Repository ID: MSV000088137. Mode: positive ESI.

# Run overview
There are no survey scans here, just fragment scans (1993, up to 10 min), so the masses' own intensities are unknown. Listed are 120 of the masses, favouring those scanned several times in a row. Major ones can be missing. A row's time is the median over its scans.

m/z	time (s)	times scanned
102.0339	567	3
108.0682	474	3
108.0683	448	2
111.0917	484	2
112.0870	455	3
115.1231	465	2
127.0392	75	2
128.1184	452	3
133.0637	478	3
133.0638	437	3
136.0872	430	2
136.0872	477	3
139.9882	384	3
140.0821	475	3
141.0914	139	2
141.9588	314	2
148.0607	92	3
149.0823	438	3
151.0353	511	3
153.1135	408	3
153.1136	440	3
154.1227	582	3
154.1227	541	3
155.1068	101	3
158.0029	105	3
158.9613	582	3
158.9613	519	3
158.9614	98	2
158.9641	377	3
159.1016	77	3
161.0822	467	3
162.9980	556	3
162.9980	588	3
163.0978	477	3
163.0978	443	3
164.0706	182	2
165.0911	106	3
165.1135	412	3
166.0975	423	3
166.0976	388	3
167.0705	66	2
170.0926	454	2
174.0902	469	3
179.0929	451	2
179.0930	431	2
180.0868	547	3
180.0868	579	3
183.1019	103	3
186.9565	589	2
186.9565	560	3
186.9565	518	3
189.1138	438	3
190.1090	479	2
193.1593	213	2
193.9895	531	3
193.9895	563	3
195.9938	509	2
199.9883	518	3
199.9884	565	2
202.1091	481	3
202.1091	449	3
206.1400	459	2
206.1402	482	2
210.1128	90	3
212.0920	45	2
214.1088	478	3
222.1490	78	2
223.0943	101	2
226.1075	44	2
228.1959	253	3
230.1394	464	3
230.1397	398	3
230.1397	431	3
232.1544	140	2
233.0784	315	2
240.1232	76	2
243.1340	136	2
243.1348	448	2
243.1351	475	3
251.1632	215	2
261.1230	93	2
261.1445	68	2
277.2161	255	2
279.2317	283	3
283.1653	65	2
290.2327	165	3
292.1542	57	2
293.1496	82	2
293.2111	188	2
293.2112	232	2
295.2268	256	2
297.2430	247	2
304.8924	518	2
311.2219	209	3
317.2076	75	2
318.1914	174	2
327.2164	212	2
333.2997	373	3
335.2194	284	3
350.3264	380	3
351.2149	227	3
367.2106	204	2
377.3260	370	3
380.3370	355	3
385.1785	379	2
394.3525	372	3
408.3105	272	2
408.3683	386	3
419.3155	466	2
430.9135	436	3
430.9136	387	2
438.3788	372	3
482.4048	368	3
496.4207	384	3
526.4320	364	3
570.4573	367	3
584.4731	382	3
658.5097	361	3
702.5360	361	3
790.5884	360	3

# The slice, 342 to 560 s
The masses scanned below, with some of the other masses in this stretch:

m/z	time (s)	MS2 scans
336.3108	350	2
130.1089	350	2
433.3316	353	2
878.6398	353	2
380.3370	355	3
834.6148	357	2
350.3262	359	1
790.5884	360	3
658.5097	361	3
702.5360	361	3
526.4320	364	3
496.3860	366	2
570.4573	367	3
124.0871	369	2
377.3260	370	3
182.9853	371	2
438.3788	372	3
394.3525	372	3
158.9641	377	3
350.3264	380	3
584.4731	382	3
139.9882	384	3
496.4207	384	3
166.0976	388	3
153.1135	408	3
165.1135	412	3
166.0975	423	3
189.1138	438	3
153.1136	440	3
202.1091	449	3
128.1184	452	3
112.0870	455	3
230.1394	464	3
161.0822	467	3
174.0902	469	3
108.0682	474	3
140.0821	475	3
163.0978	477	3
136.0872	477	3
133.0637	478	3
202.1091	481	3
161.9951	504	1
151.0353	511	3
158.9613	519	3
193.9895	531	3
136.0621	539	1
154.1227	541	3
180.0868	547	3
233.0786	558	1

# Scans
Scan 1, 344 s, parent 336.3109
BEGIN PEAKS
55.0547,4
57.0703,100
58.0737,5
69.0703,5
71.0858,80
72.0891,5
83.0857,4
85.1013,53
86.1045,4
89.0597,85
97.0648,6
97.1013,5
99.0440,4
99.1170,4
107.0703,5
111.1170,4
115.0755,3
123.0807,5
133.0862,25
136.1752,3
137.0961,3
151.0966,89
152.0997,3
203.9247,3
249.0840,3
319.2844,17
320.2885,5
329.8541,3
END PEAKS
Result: [M+NH4]+ of C18H38O4; probably Triethylene Glycol Monododecyl Ether, CCCCCCCCCCCCOCCOCCOCCO or a near isomer. Estimated probability 0.78.
Fragment ions:
55.0547 C4H7+
57.0703 C4H9+
69.0703 C5H9+
71.0858 C5H11+
83.0857 C6H11+
85.1013 C6H13+
97.0648 C6H9O+
97.1013 C7H13+
107.0703 C4H11O3+
111.1170 C8H15+
123.0807 C8H11O+
151.0966 C6H15O4+
319.2844 C18H39O4+ (loss of NH3)

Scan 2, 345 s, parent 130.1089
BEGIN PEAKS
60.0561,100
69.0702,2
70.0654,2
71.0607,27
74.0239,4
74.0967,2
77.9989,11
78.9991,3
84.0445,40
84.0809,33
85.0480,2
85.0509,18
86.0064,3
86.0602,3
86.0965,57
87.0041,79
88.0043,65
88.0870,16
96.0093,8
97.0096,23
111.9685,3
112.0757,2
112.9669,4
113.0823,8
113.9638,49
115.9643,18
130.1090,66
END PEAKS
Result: Tentative composition C4H12N5+. Much of the strong signal is not assigned to this ion.

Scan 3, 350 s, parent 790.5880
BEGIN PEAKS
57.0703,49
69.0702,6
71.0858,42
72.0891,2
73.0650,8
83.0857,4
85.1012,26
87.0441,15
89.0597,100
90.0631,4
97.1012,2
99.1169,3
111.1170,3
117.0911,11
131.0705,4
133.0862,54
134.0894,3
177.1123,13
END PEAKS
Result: Likely formula C39H80O14 ([M+NH4]+, ion C39H84NO14+). Estimated probability 0.90.
Ranked candidates for C39H80O14 [M+NH4]+:
0.26 CCCCCCCCCCCCCOCCOCCOCCOCCOCCOCCOCCOCCOCCOCCOCCOCCOCCO
0.05 CC(C)CCCCCCCCCCOCCOCCOCCOCCOCCOCCOCCOCCOCCOCCOCCOCCOCCO
0.69 something else
Fragment ions:
57.0703 C4H9+
69.0702 C5H9+
71.0858 C5H11+
73.0650 C4H9O+
85.1012 C6H13+
87.0441 C4H7O2+
89.0597 C4H9O2+
117.0911 C6H13O2+
133.0862 C6H13O3+
177.1123 C8H17O4+

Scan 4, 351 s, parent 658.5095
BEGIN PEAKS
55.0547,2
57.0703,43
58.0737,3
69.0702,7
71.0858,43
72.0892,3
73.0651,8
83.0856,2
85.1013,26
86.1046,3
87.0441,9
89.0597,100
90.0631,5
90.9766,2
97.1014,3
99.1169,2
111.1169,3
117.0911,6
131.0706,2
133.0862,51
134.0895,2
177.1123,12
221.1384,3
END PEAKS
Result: Tentatively C13-Alcohol-10-ethoxylate, CCCCCCCCCCCCCOCCOCCOCCOCCOCCOCCOCCOCCOCCOCCO or a related isomer (C33H68O11, [M+NH4]+). Estimated probability 0.52. Class: Organooxygen compounds.
Ranked candidates for C33H68O11 [M+NH4]+:
0.38 C13-Alcohol-10-ethoxylate, CCCCCCCCCCCCCOCCOCCOCCOCCOCCOCCOCCOCCOCCOCCO
0.04 CC(C)CCCCCCCCCCOCCOCCOCCOCCOCCOCCOCCOCCOCCOCCO
0.58 something else
Fragment ions:
57.0703 C4H9+
69.0702 C5H9+
71.0858 C5H11+
73.0651 C4H9O+
85.1013 C6H13+
87.0441 C4H7O2+
89.0597 C4H9O2+
117.0911 C6H13O2+
133.0862 C6H13O3+
177.1123 C8H17O4+

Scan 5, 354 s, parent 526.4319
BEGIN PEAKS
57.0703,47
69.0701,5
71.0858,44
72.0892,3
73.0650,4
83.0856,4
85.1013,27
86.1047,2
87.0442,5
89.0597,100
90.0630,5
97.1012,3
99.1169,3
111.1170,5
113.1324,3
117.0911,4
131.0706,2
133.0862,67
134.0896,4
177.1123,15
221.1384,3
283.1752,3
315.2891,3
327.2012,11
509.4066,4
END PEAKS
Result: Tentatively CCCCCCCCCCCCCOCCOCCOCCOCCOCCOCCOCCO or a related isomer (C27H56O8, [M+NH4]+). Estimated probability 0.69.
Fragment ions:
57.0703 C4H9+
69.0701 C5H9+
71.0858 C5H11+
73.0650 C4H9O+
83.0856 C6H11+
85.1013 C6H13+
87.0442 C4H7O2+
111.1170 C8H15+
327.2012 C14H31O8+
509.4066 C27H57O8+ (loss of NH3)

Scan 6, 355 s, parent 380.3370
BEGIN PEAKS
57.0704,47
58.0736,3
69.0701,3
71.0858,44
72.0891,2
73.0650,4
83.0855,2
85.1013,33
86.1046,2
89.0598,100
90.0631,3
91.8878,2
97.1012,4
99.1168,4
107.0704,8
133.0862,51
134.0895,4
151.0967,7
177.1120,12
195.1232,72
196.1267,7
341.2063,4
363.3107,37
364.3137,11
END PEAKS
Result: [M+NH4]+ of C20H42O5; probably 3,6,9,12-Tetraoxatetracosan-1-ol, CCCCCCCCCCCCOCCOCCOCCOCCO or a near isomer. Estimated probability 0.79. Class: Organooxygen compounds.
Fragment ions:
57.0704 C4H9+
71.0858 C5H11+
85.1013 C6H13+
107.0704 C4H11O3+
151.0967 C6H15O4+
195.1232 C8H19O5+
363.3107 C20H43O5+ (loss of NH3)

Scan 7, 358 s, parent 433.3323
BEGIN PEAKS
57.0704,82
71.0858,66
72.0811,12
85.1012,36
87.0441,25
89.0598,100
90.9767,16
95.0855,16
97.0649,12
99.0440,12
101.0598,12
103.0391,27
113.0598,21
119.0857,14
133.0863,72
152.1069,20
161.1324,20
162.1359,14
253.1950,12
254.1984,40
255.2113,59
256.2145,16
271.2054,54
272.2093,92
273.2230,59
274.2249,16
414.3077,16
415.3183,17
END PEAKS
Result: Tentative composition C27H45O4+. A better scan would help confirm this. Estimated probability 0.73.
Fragment ions:
57.0704 C4H9+
71.0858 C5H11+
85.1012 C6H13+
87.0441 C4H7O2+
95.0855 C7H11+
97.0649 C6H9O+
99.0440 C5H7O2+
101.0598 C5H9O2+
103.0391 C4H7O3+
113.0598 C6H9O2+
119.0857 C9H11+
161.1324 C12H17+
255.2113 C19H27+
271.2054 C19H27O+

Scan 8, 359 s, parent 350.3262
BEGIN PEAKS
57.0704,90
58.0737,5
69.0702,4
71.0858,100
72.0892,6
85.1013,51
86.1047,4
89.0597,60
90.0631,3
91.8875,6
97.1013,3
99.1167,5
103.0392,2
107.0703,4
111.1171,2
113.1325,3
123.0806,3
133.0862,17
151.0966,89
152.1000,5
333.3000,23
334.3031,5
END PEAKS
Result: Tentatively 2-[2-(2-tridecoxyethoxy)ethoxy]ethanol, CCCCCCCCCCCCCOCCOCCOCCO or a related isomer (C19H40O4, [M+NH4]+). Estimated probability 0.58. Class: Organooxygen compounds.
Fragment ions:
57.0704 C4H9+
69.0702 C5H9+
71.0858 C5H11+
85.1013 C6H13+
99.1167 C7H15+
151.0966 C6H15O4+
333.3000 C19H41O4+ (loss of NH3)

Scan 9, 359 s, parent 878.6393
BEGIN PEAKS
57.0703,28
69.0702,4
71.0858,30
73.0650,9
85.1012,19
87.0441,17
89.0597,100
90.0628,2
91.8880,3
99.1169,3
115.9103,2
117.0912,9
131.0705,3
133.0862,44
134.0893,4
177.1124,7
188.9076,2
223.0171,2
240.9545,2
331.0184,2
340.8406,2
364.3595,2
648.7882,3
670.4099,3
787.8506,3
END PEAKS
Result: Tentatively CCCCCCCCCCCCCOCCOCCOCCOCCOCCOCCOCCOCCOCCOCCOCCOCCOCCOCCOCCO or a related isomer (C43H88O16, [M+NH4]+). Estimated probability 0.51.
Ranked candidates for C43H88O16 [M+NH4]+:
0.28 CCCCCCCCCCCCCOCCOCCOCCOCCOCCOCCOCCOCCOCCOCCOCCOCCOCCOCCOCCO
0.07 CC(C)CCCCCCCCCCOCCOCCOCCOCCOCCOCCOCCOCCOCCOCCOCCOCCOCCOCCOCCO
0.65 something else
Fragment ions:
57.0703 C4H9+
71.0858 C5H11+
73.0650 C4H9O+
85.1012 C6H13+
87.0441 C4H7O2+
89.0597 C4H9O2+
117.0912 C6H13O2+
133.0862 C6H13O3+
177.1124 C8H17O4+

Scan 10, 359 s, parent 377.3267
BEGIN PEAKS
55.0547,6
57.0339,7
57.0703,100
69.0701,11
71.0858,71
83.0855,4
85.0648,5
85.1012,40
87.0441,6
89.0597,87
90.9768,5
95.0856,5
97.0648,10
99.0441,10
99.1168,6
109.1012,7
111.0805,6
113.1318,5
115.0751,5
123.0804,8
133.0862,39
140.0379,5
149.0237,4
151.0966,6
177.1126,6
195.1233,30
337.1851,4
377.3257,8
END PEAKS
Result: Tentatively 2-[2-[2-(2-tridecoxyethoxy)ethoxy]ethoxy]ethanol, CCCCCCCCCCCCCOCCOCCOCCOCCO or a related isomer (C21H44O5, [M+H]+). Estimated probability 0.55.
Fragment ions:
55.0547 C4H7+
57.0339 C3H5O+
57.0703 C4H9+
69.0701 C5H9+
71.0858 C5H11+
83.0855 C6H11+
85.0648 C5H9O+
85.1012 C6H13+
87.0441 C4H7O2+
95.0856 C7H11+
97.0648 C6H9O+
99.0441 C5H7O2+
99.1168 C7H15+
109.1012 C8H13+
111.0805 C7H11O+
113.1318 C8H17+
115.0751 C6H11O2+
123.0804 C8H11O+
151.0966 C6H15O4+
195.1233 C8H19O5+
377.3257 C21H45O5+ precursor

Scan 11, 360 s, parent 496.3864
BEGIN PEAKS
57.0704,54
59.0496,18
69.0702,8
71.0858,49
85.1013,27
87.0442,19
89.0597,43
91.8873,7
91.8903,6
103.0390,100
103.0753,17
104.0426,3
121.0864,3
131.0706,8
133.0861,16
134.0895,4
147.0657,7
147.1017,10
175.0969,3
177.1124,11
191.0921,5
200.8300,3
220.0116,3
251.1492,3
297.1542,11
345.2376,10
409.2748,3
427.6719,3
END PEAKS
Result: Tentatively CCCCCCCCCCCCCOCCOCCOCCOCCOCCOCC(=O)O or a related isomer (C25H50O8, [M+NH4]+). Estimated probability 0.58.
Fragment ions:
57.0704 C4H9+
59.0496 C3H7O+
69.0702 C5H9+
71.0858 C5H11+
85.1013 C6H13+
87.0442 C4H7O2+
89.0597 C4H9O2+
103.0390 C4H7O3+
103.0753 C5H11O2+
131.0706 C6H11O3+
133.0861 C6H13O3+
147.0657 C6H11O4+
147.1017 C7H15O3+
177.1124 C8H17O4+
191.0921 C8H15O5+
297.1542 C12H25O8+

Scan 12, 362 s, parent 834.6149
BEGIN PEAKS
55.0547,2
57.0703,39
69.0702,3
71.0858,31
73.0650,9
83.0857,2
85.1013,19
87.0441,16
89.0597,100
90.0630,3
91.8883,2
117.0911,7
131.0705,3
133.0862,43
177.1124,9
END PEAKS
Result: Likely formula C41H84O15 ([M+NH4]+, ion C41H88NO15+). Estimated probability 0.83.
Ranked candidates for C41H84O15 [M+NH4]+:
0.28 CCCCCCCCCCCCCOCCOCCOCCOCCOCCOCCOCCOCCOCCOCCOCCOCCOCCOCCO
0.06 CC(C)CCCCCCCCCCOCCOCCOCCOCCOCCOCCOCCOCCOCCOCCOCCOCCOCCOCCO
0.66 something else
Fragment ions:
57.0703 C4H9+
71.0858 C5H11+
73.0650 C4H9O+
85.1013 C6H13+
87.0441 C4H7O2+
89.0597 C4H9O2+
117.0911 C6H13O2+
133.0862 C6H13O3+
177.1124 C8H17O4+

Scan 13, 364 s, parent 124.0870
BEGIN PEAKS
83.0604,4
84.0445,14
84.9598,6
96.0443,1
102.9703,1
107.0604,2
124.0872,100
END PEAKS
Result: Tentative composition C6H10N3+.

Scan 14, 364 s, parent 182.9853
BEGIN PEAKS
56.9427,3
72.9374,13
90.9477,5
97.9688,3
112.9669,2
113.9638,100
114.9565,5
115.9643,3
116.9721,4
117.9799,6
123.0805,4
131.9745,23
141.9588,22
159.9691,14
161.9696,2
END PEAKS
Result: Reads as inorganic or metal-containing ion. Estimated probability 0.80.

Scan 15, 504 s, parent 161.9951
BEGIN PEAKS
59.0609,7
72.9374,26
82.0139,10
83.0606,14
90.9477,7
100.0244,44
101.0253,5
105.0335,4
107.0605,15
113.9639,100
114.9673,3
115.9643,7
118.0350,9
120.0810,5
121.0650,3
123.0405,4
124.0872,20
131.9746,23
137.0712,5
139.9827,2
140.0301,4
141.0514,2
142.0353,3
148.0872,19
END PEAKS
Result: Likely iron adduct ion: FeC2H11O3Na+. Estimated probability 0.96.

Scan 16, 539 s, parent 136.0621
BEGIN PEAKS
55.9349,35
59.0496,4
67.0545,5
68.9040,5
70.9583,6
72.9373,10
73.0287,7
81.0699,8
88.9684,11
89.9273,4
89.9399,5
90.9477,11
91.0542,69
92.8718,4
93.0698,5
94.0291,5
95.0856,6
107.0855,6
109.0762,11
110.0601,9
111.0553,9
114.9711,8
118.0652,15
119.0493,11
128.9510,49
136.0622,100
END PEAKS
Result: Tentative composition C5H6N5+. Much of the strong signal is not assigned to this ion.

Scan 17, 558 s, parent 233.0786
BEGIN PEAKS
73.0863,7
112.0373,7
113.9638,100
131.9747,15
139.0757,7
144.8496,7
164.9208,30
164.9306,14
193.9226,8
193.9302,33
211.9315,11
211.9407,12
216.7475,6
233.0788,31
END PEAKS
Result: Composition C11H14NaO4+; not identified further. Another ion of the same compound would help confirm this. Much of the strong signal is not assigned to this ion.

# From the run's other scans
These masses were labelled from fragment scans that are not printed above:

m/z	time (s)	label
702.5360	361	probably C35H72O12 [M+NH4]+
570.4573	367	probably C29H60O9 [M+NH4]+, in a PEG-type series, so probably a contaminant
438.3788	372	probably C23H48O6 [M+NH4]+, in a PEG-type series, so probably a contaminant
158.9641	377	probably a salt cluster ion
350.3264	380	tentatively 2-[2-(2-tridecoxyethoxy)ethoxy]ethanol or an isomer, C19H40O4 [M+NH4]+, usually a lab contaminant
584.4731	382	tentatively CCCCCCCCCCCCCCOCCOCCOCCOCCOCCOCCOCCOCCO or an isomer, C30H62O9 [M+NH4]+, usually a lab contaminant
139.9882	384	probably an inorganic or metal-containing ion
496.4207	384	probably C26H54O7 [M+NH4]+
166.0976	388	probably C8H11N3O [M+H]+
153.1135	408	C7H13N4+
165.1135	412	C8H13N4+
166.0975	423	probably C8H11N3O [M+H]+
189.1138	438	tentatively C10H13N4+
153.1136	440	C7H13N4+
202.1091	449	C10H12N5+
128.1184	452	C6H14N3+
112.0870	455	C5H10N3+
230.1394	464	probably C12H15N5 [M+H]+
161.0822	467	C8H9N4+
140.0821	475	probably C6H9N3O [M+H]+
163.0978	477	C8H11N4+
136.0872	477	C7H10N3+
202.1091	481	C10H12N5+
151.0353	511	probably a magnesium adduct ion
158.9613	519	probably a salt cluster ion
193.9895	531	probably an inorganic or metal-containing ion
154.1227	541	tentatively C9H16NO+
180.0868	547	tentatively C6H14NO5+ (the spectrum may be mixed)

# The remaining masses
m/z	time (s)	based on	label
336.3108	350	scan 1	likely Triethylene Glycol Monododecyl Ether or an isomer, C18H38O4 [M+NH4]+, usually a lab contaminant
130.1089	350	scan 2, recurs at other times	tentatively C4H12N5+ (the spectrum may be mixed) (perhaps background, or a peak's tail)
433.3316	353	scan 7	tentatively C27H45O4+
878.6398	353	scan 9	tentatively CCCCCCCCCCCCCOCCOCCOCCOCCOCCOCCOCCOCCOCCOCCOCCOCCOCCOCCOCCO or an isomer, C43H88O16 [M+NH4]+, usually a lab contaminant
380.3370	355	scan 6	likely 3,6,9,12-Tetraoxatetracosan-1-ol or an isomer, C20H42O5 [M+NH4]+, usually a lab contaminant
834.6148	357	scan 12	probably C41H84O15 [M+NH4]+
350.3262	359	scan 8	tentatively 2-[2-(2-tridecoxyethoxy)ethoxy]ethanol or an isomer, C19H40O4 [M+NH4]+, usually a lab contaminant
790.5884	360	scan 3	probably C39H80O14 [M+NH4]+
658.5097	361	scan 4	tentatively C13-Alcohol-10-ethoxylate or an isomer, C33H68O11 [M+NH4]+, usually a lab contaminant
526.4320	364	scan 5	tentatively CCCCCCCCCCCCCOCCOCCOCCOCCOCCOCCOCCO or an isomer, C27H56O8 [M+NH4]+, usually a lab contaminant
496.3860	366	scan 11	tentatively CCCCCCCCCCCCCOCCOCCOCCOCCOCCOCC(=O)O or an isomer, C25H50O8 [M+NH4]+, usually a lab contaminant
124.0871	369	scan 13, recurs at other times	tentatively C6H10N3+ (perhaps background, or a peak's tail)
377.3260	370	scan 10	tentatively 2-[2-[2-(2-tridecoxyethoxy)ethoxy]ethoxy]ethanol or an isomer, C21H44O5 [M+H]+, usually a lab contaminant
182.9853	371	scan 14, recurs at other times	probably an inorganic or metal-containing ion (perhaps background, or a peak's tail)
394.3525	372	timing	probably [M+NH4]+ of the molecule that gives 377.3260 (C21H44O5), usually a lab contaminant
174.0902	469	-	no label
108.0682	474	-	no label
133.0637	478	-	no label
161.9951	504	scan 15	probably an iron adduct ion
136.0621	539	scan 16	tentatively C5H6N5+ (the spectrum may be mixed)
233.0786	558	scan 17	probably C11H14NaO4+ (the spectrum may be mixed)

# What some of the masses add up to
- At 370 s, 2 masses probably come from one molecule, tentatively 2-[2-[2-(2-tridecoxyethoxy)ethoxy]ethoxy]ethanol or an isomer (C21H44O5), usually a lab contaminant: 377.3260 [M+H]+ and 394.3525 [M+NH4]+.